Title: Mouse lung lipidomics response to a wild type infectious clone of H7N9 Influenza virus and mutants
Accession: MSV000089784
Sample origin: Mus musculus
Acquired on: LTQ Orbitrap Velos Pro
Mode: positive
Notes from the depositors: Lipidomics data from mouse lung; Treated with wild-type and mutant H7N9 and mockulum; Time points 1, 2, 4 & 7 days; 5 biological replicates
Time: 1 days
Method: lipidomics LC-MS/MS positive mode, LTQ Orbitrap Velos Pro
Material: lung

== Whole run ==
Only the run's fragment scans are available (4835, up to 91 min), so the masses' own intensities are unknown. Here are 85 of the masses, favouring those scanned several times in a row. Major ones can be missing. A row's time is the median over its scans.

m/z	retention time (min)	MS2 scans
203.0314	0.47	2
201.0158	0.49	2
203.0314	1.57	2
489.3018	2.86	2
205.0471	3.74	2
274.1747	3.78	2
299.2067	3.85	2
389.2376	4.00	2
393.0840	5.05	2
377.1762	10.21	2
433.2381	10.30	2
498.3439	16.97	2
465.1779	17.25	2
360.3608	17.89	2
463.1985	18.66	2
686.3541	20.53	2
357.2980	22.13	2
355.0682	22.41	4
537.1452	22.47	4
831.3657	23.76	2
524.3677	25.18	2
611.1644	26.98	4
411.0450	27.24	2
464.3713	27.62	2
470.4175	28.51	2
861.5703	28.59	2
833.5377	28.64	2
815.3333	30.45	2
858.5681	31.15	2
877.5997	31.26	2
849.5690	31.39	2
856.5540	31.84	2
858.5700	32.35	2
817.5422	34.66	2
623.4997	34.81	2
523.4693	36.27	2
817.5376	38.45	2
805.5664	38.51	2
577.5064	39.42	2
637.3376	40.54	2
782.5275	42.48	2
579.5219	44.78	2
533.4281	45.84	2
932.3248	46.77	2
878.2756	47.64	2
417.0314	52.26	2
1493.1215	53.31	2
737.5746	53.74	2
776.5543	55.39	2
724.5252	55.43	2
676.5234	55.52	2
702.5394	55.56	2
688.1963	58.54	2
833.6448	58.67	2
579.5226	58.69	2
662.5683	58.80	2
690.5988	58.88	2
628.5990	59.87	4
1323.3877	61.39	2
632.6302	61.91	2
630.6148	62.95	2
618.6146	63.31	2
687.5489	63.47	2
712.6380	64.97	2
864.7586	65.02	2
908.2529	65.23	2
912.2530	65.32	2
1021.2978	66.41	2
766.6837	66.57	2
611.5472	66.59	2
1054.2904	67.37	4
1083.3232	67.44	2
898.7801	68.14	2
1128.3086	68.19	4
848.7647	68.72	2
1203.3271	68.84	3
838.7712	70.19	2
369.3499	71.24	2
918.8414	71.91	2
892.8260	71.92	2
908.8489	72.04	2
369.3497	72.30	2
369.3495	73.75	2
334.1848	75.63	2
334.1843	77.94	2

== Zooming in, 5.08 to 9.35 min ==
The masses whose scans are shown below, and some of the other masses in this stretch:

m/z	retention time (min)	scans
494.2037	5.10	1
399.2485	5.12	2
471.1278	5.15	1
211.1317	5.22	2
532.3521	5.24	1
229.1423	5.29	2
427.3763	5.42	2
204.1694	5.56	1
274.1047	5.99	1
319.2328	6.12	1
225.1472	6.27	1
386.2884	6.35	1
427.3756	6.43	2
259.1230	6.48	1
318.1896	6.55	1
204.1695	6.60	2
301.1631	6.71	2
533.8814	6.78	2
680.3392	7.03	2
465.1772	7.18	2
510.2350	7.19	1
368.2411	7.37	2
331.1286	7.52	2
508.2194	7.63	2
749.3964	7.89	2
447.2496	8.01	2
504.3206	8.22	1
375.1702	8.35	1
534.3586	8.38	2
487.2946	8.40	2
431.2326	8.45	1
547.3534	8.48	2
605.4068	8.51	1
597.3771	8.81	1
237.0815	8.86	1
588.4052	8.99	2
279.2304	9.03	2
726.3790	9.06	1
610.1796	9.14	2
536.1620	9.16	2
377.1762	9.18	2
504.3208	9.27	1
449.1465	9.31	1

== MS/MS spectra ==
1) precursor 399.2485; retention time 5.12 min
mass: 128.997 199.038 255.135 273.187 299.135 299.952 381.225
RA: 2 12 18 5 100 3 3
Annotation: The ion is C18H40O7P+. A better scan would help confirm this. Some main peaks are unassigned, so the spectrum may be mixed.

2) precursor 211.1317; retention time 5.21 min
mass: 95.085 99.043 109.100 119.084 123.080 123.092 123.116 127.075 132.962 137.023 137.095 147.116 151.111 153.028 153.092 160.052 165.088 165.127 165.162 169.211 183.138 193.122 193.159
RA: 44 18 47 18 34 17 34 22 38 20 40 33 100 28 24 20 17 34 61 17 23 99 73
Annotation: C12H19O3+; most likely C12H18O3 as [M+H]+. No structure assigned.
Fragment ions: m/z 193.122 C12H17O2+ (loss of H2O); m/z 183.138 C11H19O2+ (loss of CO); m/z 165.127 C11H17O+ (loss of CH2O2); m/z 151.111 C10H15O+ (loss of C2H4O2); m/z 147.116 C11H15+ (loss of CH2O2 + H2O); m/z 137.095 C9H13O+ (loss of C3H6O2); m/z 127.075 C7H11O2+ (loss of C5H8O); m/z 123.116 C9H15+ (loss of C3H4O3); m/z 123.080 C8H11O+ (loss of C4H8O2); m/z 119.084 C9H11+ (loss of C3H8O3); m/z 109.100 C8H13+; m/z 99.043 C5H7O2+; m/z 95.085 C7H11+

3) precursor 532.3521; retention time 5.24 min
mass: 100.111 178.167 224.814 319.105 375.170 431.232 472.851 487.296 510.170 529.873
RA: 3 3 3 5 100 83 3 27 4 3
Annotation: Neutral losses: C2H7N to 487.296. Candidate ion formulas, none certain: C31H51NO4P+ 0.28. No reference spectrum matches.

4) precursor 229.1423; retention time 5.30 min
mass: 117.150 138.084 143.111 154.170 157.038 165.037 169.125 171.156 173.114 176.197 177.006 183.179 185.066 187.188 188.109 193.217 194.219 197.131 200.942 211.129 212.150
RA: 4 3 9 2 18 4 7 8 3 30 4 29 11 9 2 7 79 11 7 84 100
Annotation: Tentative composition C12H21O4+. This ion alone may not settle the call. Some main peaks are unassigned, so the spectrum may be mixed.

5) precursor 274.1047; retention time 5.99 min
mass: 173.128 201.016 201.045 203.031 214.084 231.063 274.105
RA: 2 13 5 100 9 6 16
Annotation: No formula scored well. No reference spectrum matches.

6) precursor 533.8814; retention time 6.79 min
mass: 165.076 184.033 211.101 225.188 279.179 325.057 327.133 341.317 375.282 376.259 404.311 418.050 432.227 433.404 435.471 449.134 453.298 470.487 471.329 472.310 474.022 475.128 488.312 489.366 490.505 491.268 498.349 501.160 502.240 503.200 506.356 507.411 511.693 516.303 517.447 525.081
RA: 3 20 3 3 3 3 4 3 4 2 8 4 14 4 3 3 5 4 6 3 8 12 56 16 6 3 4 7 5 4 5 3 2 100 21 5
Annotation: Likely inorganic or metal-containing ion. A better scan would help confirm this.

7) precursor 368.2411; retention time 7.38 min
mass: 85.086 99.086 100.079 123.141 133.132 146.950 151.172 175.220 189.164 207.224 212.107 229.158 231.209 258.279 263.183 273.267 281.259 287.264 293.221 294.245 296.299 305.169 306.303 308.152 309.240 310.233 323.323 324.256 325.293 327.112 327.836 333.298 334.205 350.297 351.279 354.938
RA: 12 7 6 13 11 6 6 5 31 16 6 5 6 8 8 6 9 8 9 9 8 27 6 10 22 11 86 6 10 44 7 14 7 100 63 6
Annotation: Tentative composition C20H34NO5+. Some main peaks are unassigned, so the spectrum may be mixed.

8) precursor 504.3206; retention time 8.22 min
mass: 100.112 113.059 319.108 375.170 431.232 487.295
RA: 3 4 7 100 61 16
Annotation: Tentative composition C29H47NO4P+.
Candidates for C29H43O4P [M+NH4]+, with the chance of each: 0.29 CC(C)(C)c1cc2c(c(C(C)(C)C)c1)OP(=O)(O)Oc1c(cc(C(C)(C)C)cc1C(C)(C)C)C2; 0.71 none of these
Fragment ions: m/z 487.295 C29H44O4P+ (loss of NH3); m/z 431.232 C25H36O4P+ (loss of C4H11N); m/z 375.170 C21H28O4P+; m/z 319.108 C17H20O4P+

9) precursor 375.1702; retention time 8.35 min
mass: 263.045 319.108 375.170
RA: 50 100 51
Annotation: Tentative composition C21H28O4P+.
Fragment ions: m/z 375.170 precursor; m/z 319.108 C17H20O4P+ (loss of C4H8); m/z 263.045 C13H12O4P+

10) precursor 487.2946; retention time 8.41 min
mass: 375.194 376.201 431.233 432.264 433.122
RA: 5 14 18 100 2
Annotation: The ion is C29H44O4P+. A better scan would help confirm this.

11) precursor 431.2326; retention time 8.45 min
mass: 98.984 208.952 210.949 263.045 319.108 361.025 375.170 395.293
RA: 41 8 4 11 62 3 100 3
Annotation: Neutral losses: C4H8 to 375.170. Candidate ion formulas, none certain: C25H36O4P+ 0.13. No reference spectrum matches.

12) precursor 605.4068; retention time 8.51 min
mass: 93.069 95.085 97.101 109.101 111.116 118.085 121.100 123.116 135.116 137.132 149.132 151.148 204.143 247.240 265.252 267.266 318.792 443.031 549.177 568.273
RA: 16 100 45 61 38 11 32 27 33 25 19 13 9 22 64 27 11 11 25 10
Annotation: Fragments with one fitting formula: 151.148 C11H19+, 149.132 C11H17+, 137.132 C10H17+, 135.116 C10H15+, 123.116 C9H15+, 121.100 C9H13+, 111.116 C8H15+, 109.101 C8H13+, 97.101 C7H13+, 95.085 C7H11+, 93.069 C7H9+. Candidate ion formulas, none certain: C41H53N2O2+ 0.18. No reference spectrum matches.

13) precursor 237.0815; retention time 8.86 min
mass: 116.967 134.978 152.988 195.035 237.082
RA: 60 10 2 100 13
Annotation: Likely inorganic or metal-containing ion.

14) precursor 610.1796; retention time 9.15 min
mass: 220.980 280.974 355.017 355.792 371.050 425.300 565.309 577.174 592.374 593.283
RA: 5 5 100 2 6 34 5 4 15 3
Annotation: Likely siloxane background ion. A better scan would help confirm this.

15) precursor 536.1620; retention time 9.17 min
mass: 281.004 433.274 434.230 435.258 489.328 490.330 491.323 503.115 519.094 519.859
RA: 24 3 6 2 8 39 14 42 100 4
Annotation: Likely siloxane background ion. A better scan would help confirm this.

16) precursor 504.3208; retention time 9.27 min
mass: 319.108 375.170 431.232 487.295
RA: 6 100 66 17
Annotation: Tentative composition C29H47NO4P+.
Candidates for C29H43O4P [M+NH4]+, with the chance of each: 0.46 CC(C)(C)c1cc2c(c(C(C)(C)C)c1)OP(=O)(O)Oc1c(cc(C(C)(C)C)cc1C(C)(C)C)C2; 0.54 none of these
Fragment ions: m/z 487.295 C29H44O4P+ (loss of NH3); m/z 431.232 C25H36O4P+ (loss of C4H11N); m/z 375.170 C21H28O4P+; m/z 319.108 C17H20O4P+

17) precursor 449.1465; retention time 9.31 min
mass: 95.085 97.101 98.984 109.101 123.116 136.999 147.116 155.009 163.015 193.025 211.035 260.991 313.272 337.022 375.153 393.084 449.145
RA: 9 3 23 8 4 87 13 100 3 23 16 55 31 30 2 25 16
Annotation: Neutral losses: C4H8 to 393.084. Fragments with one fitting formula: 147.116 C11H15+, 109.101 C8H13+, 95.085 C7H11+. No formula scored well. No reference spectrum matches.

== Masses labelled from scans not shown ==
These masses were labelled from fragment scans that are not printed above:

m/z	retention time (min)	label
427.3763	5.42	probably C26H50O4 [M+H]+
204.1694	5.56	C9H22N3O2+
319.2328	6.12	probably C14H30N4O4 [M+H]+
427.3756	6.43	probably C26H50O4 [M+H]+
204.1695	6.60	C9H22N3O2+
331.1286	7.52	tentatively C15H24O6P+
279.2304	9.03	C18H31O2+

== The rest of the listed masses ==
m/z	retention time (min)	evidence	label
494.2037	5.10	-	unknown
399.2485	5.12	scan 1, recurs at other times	probably C18H40O7P+ (the spectrum may be mixed) (perhaps background, or a peak's tail)
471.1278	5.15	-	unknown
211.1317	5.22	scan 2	probably C12H18O3 [M+H]+
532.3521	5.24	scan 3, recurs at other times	unknown (perhaps background, or a peak's tail)
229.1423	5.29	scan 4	tentatively C12H21O4+ (the spectrum may be mixed)
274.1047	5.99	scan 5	unknown
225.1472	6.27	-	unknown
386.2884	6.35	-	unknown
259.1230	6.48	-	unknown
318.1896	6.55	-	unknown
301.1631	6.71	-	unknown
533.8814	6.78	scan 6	probably an inorganic or metal-containing ion
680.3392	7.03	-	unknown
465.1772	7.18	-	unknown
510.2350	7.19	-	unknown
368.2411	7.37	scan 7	tentatively C20H34NO5+ (the spectrum may be mixed)
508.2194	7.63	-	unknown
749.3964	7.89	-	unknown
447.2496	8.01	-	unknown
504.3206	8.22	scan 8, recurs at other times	tentatively C29H47NO4P+ (perhaps background, or a peak's tail)
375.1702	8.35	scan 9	tentatively C21H28O4P+
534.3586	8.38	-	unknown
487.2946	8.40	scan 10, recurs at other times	probably C29H44O4P+ (perhaps background, or a peak's tail)
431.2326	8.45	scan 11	unknown
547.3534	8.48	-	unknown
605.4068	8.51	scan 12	unknown
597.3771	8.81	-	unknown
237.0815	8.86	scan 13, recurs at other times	probably an inorganic or metal-containing ion (perhaps background, or a peak's tail)
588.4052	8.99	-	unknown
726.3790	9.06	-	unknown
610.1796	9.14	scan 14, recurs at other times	probably a siloxane background ion (perhaps background, or a peak's tail)
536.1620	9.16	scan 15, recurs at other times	probably a siloxane background ion (perhaps background, or a peak's tail)
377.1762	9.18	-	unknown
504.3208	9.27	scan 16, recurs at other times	tentatively C29H47NO4P+ (perhaps background, or a peak's tail)
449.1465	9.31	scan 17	unknown